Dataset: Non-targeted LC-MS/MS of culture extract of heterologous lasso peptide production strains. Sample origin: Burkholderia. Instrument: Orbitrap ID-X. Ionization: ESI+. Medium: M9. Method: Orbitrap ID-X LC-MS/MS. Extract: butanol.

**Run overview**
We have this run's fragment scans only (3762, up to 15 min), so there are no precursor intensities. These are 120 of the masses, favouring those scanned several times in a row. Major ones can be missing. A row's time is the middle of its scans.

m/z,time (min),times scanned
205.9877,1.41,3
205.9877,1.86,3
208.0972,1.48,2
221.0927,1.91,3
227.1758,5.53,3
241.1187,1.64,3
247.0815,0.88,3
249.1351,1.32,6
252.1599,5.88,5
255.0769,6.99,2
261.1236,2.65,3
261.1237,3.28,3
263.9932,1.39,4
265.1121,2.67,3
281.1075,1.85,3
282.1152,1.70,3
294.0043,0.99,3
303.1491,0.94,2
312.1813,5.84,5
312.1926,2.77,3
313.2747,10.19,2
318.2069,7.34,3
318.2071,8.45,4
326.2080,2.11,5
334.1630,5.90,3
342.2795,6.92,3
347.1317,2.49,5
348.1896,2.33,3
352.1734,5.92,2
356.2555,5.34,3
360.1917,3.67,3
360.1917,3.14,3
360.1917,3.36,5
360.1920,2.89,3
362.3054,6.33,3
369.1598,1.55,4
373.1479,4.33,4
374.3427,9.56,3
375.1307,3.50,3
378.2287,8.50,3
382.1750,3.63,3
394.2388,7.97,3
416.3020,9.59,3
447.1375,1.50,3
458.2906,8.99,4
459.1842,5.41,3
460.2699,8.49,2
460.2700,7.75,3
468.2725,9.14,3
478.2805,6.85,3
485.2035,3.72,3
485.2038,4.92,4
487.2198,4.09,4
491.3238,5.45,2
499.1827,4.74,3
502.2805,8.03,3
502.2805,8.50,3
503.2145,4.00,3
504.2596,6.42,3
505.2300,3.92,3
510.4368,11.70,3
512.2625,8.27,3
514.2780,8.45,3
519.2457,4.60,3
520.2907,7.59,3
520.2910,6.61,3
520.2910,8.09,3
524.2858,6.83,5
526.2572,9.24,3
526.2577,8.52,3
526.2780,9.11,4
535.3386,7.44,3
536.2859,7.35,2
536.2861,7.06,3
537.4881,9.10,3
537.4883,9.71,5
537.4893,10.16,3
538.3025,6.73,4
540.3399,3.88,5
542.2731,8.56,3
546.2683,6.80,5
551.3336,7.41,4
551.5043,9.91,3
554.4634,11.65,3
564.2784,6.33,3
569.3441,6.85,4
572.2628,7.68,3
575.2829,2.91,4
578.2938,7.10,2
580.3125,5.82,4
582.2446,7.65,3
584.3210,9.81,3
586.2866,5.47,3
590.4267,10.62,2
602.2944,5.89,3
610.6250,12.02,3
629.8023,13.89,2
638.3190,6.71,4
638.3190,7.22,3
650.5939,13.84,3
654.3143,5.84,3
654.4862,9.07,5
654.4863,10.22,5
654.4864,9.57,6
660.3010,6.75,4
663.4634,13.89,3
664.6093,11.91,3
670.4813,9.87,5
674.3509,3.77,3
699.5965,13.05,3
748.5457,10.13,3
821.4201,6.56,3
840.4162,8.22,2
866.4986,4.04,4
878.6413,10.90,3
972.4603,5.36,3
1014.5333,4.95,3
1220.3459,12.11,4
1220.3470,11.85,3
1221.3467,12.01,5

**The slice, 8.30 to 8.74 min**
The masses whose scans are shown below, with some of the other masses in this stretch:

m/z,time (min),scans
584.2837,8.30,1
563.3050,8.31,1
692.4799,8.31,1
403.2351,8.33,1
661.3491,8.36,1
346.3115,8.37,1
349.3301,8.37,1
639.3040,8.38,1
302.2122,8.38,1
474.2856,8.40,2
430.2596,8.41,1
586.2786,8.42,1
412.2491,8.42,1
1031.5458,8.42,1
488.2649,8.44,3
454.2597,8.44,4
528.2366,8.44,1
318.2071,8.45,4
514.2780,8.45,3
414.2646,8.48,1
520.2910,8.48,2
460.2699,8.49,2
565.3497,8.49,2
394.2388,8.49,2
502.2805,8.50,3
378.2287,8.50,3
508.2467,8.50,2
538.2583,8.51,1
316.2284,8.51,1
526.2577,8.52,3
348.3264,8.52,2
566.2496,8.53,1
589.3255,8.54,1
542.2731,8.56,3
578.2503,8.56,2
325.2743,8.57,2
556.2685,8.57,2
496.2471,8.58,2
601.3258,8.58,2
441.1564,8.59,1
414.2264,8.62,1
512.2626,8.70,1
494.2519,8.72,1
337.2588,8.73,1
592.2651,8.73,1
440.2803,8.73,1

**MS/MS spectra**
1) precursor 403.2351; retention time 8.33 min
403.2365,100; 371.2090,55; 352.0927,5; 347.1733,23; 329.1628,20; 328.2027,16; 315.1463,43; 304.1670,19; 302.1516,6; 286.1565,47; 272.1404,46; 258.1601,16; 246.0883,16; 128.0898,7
Mass differences fit CH4O to 371.2090, C2H5NO2 to 328.2027. Candidate ion formulas, none certain: C21H31N4O4+, score 0.22.

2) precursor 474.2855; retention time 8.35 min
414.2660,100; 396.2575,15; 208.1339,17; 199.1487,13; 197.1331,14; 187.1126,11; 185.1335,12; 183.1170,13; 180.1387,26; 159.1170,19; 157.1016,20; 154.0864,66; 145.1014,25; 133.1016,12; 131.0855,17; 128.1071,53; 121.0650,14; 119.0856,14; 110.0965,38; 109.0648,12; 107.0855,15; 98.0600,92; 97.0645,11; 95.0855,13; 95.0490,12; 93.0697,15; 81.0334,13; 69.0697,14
Composition C27H40NO6+; not identified further.
Peaks: 69.0697 C5H9+; 81.0334 C5H5O+; 93.0697 C7H9+; 95.0490 C6H7O+; 95.0855 C7H11+; 97.0645 C6H9O+; 98.0600 C5H8NO+; 107.0855 C8H11+; 109.0648 C7H9O+; 110.0965 C7H12N+; 119.0856 C9H11+; 121.0650 C8H9O+; 128.1071 C7H14NO+; 131.0855 C10H11+; 133.1016 C10H13+; 145.1014 C11H13+; 154.0864 C8H12NO2+; 157.1016 C12H13+; 159.1170 C12H15+; 180.1387 C11H18NO+; 183.1170 C14H15+; 187.1126 C13H15O+; 197.1331 C15H17+; 199.1487 C15H19+; 208.1339 C12H18NO2+

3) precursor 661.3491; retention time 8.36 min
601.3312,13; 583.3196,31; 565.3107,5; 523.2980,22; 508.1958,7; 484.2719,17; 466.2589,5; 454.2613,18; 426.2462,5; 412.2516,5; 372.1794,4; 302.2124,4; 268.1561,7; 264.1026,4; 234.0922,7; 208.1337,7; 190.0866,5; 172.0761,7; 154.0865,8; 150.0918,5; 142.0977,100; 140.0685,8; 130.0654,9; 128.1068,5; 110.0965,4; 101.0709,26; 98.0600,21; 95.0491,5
Low-mass fragments fit 154.0865 C8H12NO2+, 142.0977 C6H12N3O+, 130.0654 C9H8N+, 101.0709 C4H9N2O+, 98.0600 C5H8NO+.

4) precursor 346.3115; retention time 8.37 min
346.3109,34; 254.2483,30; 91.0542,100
C23H40NO+; most likely C23H40NO as [M]+. No structure assigned. Likely class: Benzene and substituted derivatives.
Peaks: 91.0542 C7H7+; 254.2483 C16H32NO+; 346.3109 C23H40NO+ (precursor)
Chance of each structure for C23H40NO [M]+: CC(=O)CCCCCCCCCCCC[N+](C)(C)Cc1ccccc1, p=6%; CCCCCCCCCCCC(=O)CC[N+](C)(C)Cc1ccccc1 (in silico), p=4%; CCCCCCCCC(=O)CCCCC[N+](C)(C)Cc1ccccc1 (in silico), p=3%; none of these, p=87%

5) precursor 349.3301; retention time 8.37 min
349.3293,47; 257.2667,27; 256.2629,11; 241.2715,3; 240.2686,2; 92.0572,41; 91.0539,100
Composition C23H42NO+; not identified further. The selected precursor is its M+1 isotope peak.

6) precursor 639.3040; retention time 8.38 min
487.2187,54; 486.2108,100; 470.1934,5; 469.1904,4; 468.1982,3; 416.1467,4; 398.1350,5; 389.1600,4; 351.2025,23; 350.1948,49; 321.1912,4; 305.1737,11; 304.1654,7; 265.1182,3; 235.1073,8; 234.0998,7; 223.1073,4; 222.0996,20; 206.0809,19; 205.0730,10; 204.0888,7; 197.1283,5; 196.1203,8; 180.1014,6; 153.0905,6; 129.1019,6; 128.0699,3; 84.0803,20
Best ion formula, uncertain: C28H48NO15+. The selected precursor is its M+1 isotope peak.

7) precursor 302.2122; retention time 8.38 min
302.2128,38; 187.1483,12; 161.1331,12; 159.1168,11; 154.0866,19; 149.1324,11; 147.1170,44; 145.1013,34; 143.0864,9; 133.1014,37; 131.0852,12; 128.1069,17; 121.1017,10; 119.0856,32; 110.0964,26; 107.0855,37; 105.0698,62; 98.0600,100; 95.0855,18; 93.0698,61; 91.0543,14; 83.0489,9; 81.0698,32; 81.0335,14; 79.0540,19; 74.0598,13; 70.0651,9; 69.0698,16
C19H28NO2+; most likely C19H27NO2 as [M+H]+. No structure assigned.
Peaks: 69.0698 C5H9+; 70.0651 C4H8N+; 74.0598 C3H8NO+; 79.0540 C6H7+; 81.0335 C5H5O+; 81.0698 C6H9+; 83.0489 C5H7O+; 91.0543 C7H7+; 93.0698 C7H9+; 95.0855 C7H11+; 98.0600 C5H8NO+; 105.0698 C8H9+; 107.0855 C8H11+; 110.0964 C7H12N+; 119.0856 C9H11+; 121.1017 C9H13+; 128.1069 C7H14NO+; 131.0852 C10H11+; 133.1014 C10H13+; 143.0864 C11H11+; 145.1013 C11H13+; 147.1170 C11H15+; 149.1324 C11H17+; 154.0866 C8H12NO2+; 159.1168 C12H15+; 161.1331 C12H17+; 187.1483 C14H19+; 302.2128 C19H28NO2+ (precursor)

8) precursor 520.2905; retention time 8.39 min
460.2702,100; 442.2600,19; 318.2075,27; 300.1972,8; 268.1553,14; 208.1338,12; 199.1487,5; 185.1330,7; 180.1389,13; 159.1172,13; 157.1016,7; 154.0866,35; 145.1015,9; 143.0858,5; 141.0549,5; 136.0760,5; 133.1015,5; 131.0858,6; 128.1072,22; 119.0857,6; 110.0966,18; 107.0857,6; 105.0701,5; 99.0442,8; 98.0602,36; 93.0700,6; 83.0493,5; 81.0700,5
C28H42NO8+; most likely C28H41NO8 as [M+H]+. No structure assigned.
Peaks: 81.0700 C6H9+; 83.0493 C5H7O+; 93.0700 C7H9+; 98.0602 C5H8NO+; 99.0442 C5H7O2+; 105.0701 C8H9+; 107.0857 C8H11+; 110.0966 C7H12N+; 119.0857 C9H11+; 128.1072 C7H14NO+; 131.0858 C10H11+; 133.1015 C10H13+; 136.0760 C8H10NO+; 141.0549 C7H9O3+; 143.0858 C11H11+; 145.1015 C11H13+; 154.0866 C8H12NO2+; 157.1016 C12H13+; 159.1172 C12H15+; 180.1389 C11H18NO+; 185.1330 C14H17+; 199.1487 C15H19+; 208.1338 C12H18NO2+; 268.1553 C14H22NO4+; 318.2075 C19H28NO3+; 442.2600 C26H36NO5+; 460.2702 C26H38NO6+
Chance of each structure: Thailanstatin D, CC(=O)OC(C)C=CC(=O)NC1CC(C)C(CC=C(C)C=CC2CC3(CO3)CC(CC(=O)O)O2)OC1C as [M+H]+, p=20%; CC(=O)OC(C)C=CC(=O)NC1CC(C)C(CC=C(C)C=CC2OC(CC(=O)O)CC(CO)C2O)OC1C as [M+H-H2O]+, p=4%; CC(=O)OC(C)C=CC(=O)NC1CC(C)C(CC=C(C)C=CC2OC(CC=O)CC3(CO3)C2O)OC1C as [M+H]+, p=4%; none of these, p=72%

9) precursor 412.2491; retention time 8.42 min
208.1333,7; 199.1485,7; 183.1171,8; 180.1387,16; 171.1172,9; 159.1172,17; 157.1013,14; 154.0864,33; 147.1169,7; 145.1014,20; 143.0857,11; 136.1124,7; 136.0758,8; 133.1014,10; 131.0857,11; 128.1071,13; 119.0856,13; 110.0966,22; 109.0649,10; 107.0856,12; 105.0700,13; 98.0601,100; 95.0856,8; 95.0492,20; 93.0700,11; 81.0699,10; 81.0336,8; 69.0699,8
Composition C25H34NO4+; not identified further.
Peaks: 69.0699 C5H9+; 81.0336 C5H5O+; 81.0699 C6H9+; 93.0700 C7H9+; 95.0492 C6H7O+; 95.0856 C7H11+; 98.0601 C5H8NO+; 105.0700 C8H9+; 107.0856 C8H11+; 109.0649 C7H9O+; 110.0966 C7H12N+; 119.0856 C9H11+; 128.1071 C7H14NO+; 131.0857 C10H11+; 133.1014 C10H13+; 136.0758 C8H10NO+; 136.1124 C9H14N+; 143.0857 C11H11+; 145.1014 C11H13+; 147.1169 C11H15+; 154.0864 C8H12NO2+; 157.1013 C12H13+; 159.1172 C12H15+; 171.1172 C13H15+; 180.1387 C11H18NO+; 183.1171 C14H15+; 199.1485 C15H19+; 208.1333 C12H18NO2+

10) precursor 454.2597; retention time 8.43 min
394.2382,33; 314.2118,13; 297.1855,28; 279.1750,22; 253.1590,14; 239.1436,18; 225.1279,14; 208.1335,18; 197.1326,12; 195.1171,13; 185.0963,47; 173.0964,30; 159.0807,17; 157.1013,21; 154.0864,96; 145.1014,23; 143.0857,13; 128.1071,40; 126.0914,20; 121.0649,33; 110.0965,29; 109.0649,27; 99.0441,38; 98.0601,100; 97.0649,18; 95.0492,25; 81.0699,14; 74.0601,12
C27H36NO5+; most likely C27H39NO7 as [M+H-2H2O]+. No structure assigned.
Peaks: 74.0601 C3H8NO+; 81.0699 C6H9+; 95.0492 C6H7O+; 97.0649 C6H9O+; 98.0601 C5H8NO+; 99.0441 C5H7O2+; 109.0649 C7H9O+; 110.0965 C7H12N+; 121.0649 C8H9O+; 126.0914 C7H12NO+; 128.1071 C7H14NO+; 143.0857 C11H11+; 145.1014 C11H13+; 154.0864 C8H12NO2+; 157.1013 C12H13+; 159.0807 C11H11O+; 173.0964 C12H13O+; 185.0963 C13H13O+; 195.1171 C15H15+; 197.1326 C15H17+; 208.1335 C12H18NO2+; 225.1279 C16H17O+; 239.1436 C17H19O+; 253.1590 C18H21O+; 279.1750 C20H23O+; 297.1855 C20H25O2+; 314.2118 C20H28NO2+; 394.2382 C25H32NO3+

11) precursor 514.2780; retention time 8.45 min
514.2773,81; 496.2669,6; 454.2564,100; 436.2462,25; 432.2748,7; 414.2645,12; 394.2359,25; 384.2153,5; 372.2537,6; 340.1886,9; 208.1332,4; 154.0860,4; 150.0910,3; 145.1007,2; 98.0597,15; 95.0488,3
C27H41NNaO7+; most likely C27H41NO7 as [M+Na]+. No structure assigned.
Peaks: 98.0597 C5H8NO+; 340.1886 C19H27NNaO3+; 372.2537 C23H34NO3+; 384.2153 C21H31NNaO4+; 394.2359 C23H33NNaO3+; 414.2645 C25H36NO4+; 432.2748 C25H38NO5+; 436.2462 C25H35NNaO4+; 454.2564 C25H37NNaO5+; 496.2669 C27H39NNaO6+; 514.2773 C27H41NNaO7+ (precursor)
Chance of each structure for C27H41NO7 [M+Na]+: CC(=O)OC(C)C=CC(=O)NC1CC(C)C(CC=C(C)C=CC2CC3(CO3)CC(C)(O)O2)OC1C, p=34%; CC(=O)OC(C)C=CC(=O)NC1CC(C)C(CC=C(C)C=CC2OC(C)CC3(CO3)C2O)OC1C, p=13%; CC(=O)OCC=CC(=O)NC1CC(C)C(CC=C(C)C=CC2OC(C)(C)CC3(CO3)C2O)OC1C, p=6%; CC(=O)OC(C)C=CC(=O)NC1CC(C)C(CC=C(C)C=CC2OCCC3(OC3C)C2O)OC1C, p=5%; CC(=O)OC(C)C=CC(=O)NC1CCC(CC=C(C)C=CC2OC(C)(C)CC3(CO3)C2O)OC1C, p=5%; none of these, p=37%

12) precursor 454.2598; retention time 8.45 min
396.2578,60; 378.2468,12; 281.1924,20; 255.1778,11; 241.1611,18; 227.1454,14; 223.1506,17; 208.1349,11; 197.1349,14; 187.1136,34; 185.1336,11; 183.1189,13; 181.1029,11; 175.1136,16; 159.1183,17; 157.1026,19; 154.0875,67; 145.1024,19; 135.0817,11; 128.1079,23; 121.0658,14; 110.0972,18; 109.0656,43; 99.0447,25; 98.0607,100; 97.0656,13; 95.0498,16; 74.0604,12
Composition C27H36NO5+; not identified further. A better scan would help confirm this.

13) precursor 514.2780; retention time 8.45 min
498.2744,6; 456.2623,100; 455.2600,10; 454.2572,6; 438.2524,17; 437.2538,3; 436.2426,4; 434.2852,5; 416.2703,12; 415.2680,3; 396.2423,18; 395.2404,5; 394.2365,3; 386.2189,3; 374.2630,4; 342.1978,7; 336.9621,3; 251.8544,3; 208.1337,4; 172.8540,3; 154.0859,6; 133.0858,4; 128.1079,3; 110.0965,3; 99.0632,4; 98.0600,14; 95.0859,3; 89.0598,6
Composition C27H41NNaO7+; not identified further. A better scan would help confirm this. Some main peaks are unassigned, so the spectrum may be mixed.

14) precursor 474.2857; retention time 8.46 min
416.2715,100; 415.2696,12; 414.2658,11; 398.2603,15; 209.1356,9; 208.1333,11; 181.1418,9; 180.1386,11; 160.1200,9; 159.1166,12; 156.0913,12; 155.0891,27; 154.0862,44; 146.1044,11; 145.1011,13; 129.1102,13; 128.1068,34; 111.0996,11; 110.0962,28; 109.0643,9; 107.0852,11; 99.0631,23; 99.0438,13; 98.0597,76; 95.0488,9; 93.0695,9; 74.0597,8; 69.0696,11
C27H40NO6+; most likely C27H39NO6 as [M+H]+. No structure assigned.
Peaks: 69.0696 C5H9+; 74.0597 C3H8NO+; 93.0695 C7H9+; 95.0488 C6H7O+; 98.0597 C5H8NO+; 99.0438 C5H7O2+; 107.0852 C8H11+; 109.0643 C7H9O+; 110.0962 C7H12N+; 128.1068 C7H14NO+; 145.1011 C11H13+; 154.0862 C8H12NO2+; 159.1166 C12H15+; 180.1386 C11H18NO+; 208.1333 C12H18NO2+
Chance of each structure: CC(=O)OC(C)C=CC(=O)NC1CC(C)C(CC=C(C)C=CC2OC(C)CC3(CO3)C2O)OC1C as [M+H-H2O]+, p=14%; CC(=O)OC(C)C=CC(=O)NC1CC(C)C(CC=C(C)C=CC2OCCC3(OC3C)C2O)OC1C as [M+H-H2O]+, p=8%; ISO-Fludelone, CC1=CCC(C(C)=Cc2cc(C)on2)OC(=O)CC(O)C(C)(C)C(=O)C(C)C(O)C(C)C=CC1 as [M+H]+, p=7%; none of these, p=71%

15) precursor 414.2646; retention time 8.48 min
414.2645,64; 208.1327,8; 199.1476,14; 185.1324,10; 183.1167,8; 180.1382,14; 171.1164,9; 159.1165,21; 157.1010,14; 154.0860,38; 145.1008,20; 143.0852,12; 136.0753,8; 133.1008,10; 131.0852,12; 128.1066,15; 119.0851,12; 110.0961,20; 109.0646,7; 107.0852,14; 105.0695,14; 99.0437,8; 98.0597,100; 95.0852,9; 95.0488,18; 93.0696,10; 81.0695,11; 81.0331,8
Composition C25H36NO4+; not identified further.
Peaks: 81.0331 C5H5O+; 81.0695 C6H9+; 93.0696 C7H9+; 95.0488 C6H7O+; 95.0852 C7H11+; 98.0597 C5H8NO+; 99.0437 C5H7O2+; 105.0695 C8H9+; 107.0852 C8H11+; 109.0646 C7H9O+; 110.0961 C7H12N+; 119.0851 C9H11+; 128.1066 C7H14NO+; 131.0852 C10H11+; 133.1008 C10H13+; 136.0753 C8H10NO+; 143.0852 C11H11+; 145.1008 C11H13+; 154.0860 C8H12NO2+; 157.1010 C12H13+; 159.1165 C12H15+; 171.1164 C13H15+; 180.1382 C11H18NO+; 183.1167 C14H15+; 185.1324 C14H17+; 199.1476 C15H19+; 208.1327 C12H18NO2+; 414.2645 C25H36NO4+ (precursor)

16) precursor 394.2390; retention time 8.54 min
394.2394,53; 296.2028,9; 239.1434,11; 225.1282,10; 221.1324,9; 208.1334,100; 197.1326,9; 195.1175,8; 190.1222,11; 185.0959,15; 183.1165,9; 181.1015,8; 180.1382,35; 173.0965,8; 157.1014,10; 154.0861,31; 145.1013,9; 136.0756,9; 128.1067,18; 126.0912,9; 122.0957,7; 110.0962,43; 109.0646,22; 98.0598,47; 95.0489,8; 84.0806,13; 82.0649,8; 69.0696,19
Best ion formula, uncertain: C25H32NO3+. Possibly formed in the source.
Peaks: 69.0696 C5H9+; 82.0649 C5H8N+; 84.0806 C5H10N+; 95.0489 C6H7O+; 98.0598 C5H8NO+; 109.0646 C7H9O+; 110.0962 C7H12N+; 122.0957 C8H12N+; 126.0912 C7H12NO+; 128.1067 C7H14NO+; 136.0756 C8H10NO+; 145.1013 C11H13+; 154.0861 C8H12NO2+; 157.1014 C12H13+; 173.0965 C12H13O+; 180.1382 C11H18NO+; 181.1015 C14H13+; 183.1165 C14H15+; 185.0959 C13H13O+; 190.1222 C12H16NO+; 195.1175 C15H15+; 197.1326 C15H17+; 208.1334 C12H18NO2+; 221.1324 C17H17+; 225.1282 C16H17O+; 239.1434 C17H19O+; 394.2394 C25H32NO3+ (precursor)

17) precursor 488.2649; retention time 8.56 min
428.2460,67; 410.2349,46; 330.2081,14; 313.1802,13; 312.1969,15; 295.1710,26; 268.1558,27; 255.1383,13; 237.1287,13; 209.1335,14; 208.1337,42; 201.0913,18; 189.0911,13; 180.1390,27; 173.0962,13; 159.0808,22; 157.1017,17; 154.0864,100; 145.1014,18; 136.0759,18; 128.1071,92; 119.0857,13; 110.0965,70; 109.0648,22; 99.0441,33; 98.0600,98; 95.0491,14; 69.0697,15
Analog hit: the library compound | CC(=O)OC(C)C=CC(=O)NC1CC(C)C(CC=C(C)C=CC2OC(C)(O)CC3(CO3)C2O)OC1C | [M+H-2H2O]+ | delta +15.9949 | +O. That gives C27H38NO7+. The scaffold is a hypothesis.
Peaks: 69.0697 C5H9+; 95.0491 C6H7O+; 98.0600 C5H8NO+; 99.0441 C5H7O2+; 109.0648 C7H9O+; 110.0965 C7H12N+; 119.0857 C9H11+; 128.1071 C7H14NO+; 145.1014 C11H13+; 154.0864 C8H12NO2+; 157.1017 C12H13+; 159.0808 C11H11O+; 173.0962 C12H13O+; 180.1390 C11H18NO+; 189.0911 C12H13O2+; 201.0913 C13H13O2+; 208.1337 C12H18NO2+; 255.1383 C17H19O2+; 313.1802 C20H25O3+

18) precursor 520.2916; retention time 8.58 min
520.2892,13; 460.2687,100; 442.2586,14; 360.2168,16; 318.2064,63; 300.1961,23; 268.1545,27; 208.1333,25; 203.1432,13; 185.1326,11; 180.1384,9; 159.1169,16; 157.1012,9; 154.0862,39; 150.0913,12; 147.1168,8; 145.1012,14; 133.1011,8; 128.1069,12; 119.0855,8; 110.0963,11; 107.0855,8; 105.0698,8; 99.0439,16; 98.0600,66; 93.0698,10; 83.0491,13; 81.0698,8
C28H42NO8+; most likely C28H41NO8 as [M+H]+. No structure assigned.
Peaks: 81.0698 C6H9+; 83.0491 C5H7O+; 93.0698 C7H9+; 98.0600 C5H8NO+; 99.0439 C5H7O2+; 105.0698 C8H9+; 107.0855 C8H11+; 110.0963 C7H12N+; 119.0855 C9H11+; 128.1069 C7H14NO+; 133.1011 C10H13+; 145.1012 C11H13+; 147.1168 C11H15+; 150.0913 C9H12NO+; 154.0862 C8H12NO2+; 157.1012 C12H13+; 159.1169 C12H15+; 180.1384 C11H18NO+; 185.1326 C14H17+; 203.1432 C14H19O+; 208.1333 C12H18NO2+; 268.1545 C14H22NO4+; 300.1961 C19H26NO2+; 318.2064 C19H28NO3+; 360.2168 C21H30NO4+; 442.2586 C26H36NO5+; 460.2687 C26H38NO6+; 520.2892 C28H42NO8+ (precursor)
Chance of each structure: Thailanstatin D, CC(=O)OC(C)C=CC(=O)NC1CC(C)C(CC=C(C)C=CC2CC3(CO3)CC(CC(=O)O)O2)OC1C as [M+H]+, p=20%; CC(=O)OC(C)C=CC(=O)NC1CC(C)C(CC=C(C)C=CC2OC(CC(=O)O)CC(CO)C2O)OC1C as [M+H-H2O]+, p=4%; CC(=O)OC(C)C=CC(=O)NC1CC(C)C(CC=C(C)C=CC2OC(CC=O)CC3(CO3)C2O)OC1C as [M+H]+, p=4%; none of these, p=72%

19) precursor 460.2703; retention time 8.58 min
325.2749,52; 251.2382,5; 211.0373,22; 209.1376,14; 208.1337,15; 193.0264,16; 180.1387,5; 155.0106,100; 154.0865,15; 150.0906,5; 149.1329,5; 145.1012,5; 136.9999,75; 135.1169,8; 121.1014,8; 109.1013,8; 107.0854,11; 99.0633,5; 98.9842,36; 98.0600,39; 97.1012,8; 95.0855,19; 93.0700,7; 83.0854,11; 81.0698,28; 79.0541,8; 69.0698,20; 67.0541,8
Composition C26H38NO6+; not identified further. A better scan would help confirm this.

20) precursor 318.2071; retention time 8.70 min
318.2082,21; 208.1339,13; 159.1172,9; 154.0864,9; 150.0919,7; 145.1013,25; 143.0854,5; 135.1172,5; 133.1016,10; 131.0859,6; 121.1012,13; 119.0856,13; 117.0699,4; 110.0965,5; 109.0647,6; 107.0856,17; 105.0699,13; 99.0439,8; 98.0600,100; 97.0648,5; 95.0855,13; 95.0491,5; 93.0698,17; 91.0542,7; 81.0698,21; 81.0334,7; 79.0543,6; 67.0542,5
Composition C19H28NO3+; not identified further.
Peaks: 67.0542 C5H7+; 79.0543 C6H7+; 81.0334 C5H5O+; 81.0698 C6H9+; 91.0542 C7H7+; 93.0698 C7H9+; 95.0491 C6H7O+; 95.0855 C7H11+; 97.0648 C6H9O+; 98.0600 C5H8NO+; 99.0439 C5H7O2+; 105.0699 C8H9+; 107.0856 C8H11+; 109.0647 C7H9O+; 110.0965 C7H12N+; 117.0699 C9H9+; 119.0856 C9H11+; 121.1012 C9H13+; 131.0859 C10H11+; 133.1016 C10H13+; 135.1172 C10H15+; 143.0854 C11H11+; 145.1013 C11H13+; 150.0919 C9H12NO+; 154.0864 C8H12NO2+; 159.1172 C12H15+; 208.1339 C12H18NO2+; 318.2082 C19H28NO3+ (precursor)

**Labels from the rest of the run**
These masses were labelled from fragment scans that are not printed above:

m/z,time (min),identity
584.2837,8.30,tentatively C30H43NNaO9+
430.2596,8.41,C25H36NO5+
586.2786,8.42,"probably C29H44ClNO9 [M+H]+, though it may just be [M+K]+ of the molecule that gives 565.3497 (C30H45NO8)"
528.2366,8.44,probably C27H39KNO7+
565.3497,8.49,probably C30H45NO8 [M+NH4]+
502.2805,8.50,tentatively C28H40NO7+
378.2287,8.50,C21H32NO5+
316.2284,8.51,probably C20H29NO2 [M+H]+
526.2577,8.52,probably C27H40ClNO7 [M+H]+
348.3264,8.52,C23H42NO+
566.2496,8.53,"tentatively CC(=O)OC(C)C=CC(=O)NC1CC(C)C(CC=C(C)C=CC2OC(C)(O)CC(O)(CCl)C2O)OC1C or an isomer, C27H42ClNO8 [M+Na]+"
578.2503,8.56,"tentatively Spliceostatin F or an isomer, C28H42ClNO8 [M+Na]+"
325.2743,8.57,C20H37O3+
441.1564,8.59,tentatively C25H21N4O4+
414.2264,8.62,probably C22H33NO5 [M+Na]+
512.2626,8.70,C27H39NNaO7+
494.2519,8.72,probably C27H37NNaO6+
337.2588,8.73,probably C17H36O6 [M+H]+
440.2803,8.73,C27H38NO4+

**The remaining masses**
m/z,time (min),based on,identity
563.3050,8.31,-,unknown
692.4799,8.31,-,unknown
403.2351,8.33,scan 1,unknown
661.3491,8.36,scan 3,unknown
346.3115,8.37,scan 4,probably C23H40NO [M]+
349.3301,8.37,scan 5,perhaps an isotope peak of C23H42NO+
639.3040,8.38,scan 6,perhaps an isotope peak of C28H48NO15+
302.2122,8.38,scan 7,probably C19H27NO2 [M+H]+
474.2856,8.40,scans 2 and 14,probably C27H39NO6 [M+H]+
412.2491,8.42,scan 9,C25H34NO4+
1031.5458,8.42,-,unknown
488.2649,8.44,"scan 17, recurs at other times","C27H38NO7+ (perhaps background, or a peak's tail)"
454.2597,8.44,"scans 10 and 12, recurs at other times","probably C27H39NO7 [M+H-2H2O]+ (perhaps background, or a peak's tail)"
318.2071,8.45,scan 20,C19H28NO3+
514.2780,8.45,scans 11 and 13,probably C27H41NO7 [M+Na]+
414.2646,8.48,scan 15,C25H36NO4+
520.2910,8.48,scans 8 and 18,probably C28H41NO8 [M+H]+
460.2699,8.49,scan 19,probably C26H38NO6+
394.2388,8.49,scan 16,tentatively C25H32NO3+
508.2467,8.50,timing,probably [M+H-H2O]+ of the molecule that gives 526.2577 (C27H40ClNO7)
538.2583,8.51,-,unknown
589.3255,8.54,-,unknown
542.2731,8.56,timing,probably [M+Na]+ of the molecule that gives 520.2910 (C28H41NO8)
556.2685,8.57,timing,probably [M+H]+ of the molecule that gives 578.2503 (tentatively Spliceostatin F or an isomer)
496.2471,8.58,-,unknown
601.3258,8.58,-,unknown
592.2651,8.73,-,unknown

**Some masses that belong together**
- At 8.48 min, 2 masses probably come from one molecule, C28H41NO8: 520.2910 [M+H]+ and 542.2731 [M+Na]+.
- At 8.52 min, 2 masses probably come from one molecule, C27H40ClNO7: 526.2577 [M+H]+ and 508.2467 [M+H-H2O]+.
- At 8.56 min, 2 masses probably come from one molecule, tentatively Spliceostatin F or an isomer (C28H42ClNO8): 578.2503 [M+Na]+ and 556.2685 [M+H]+.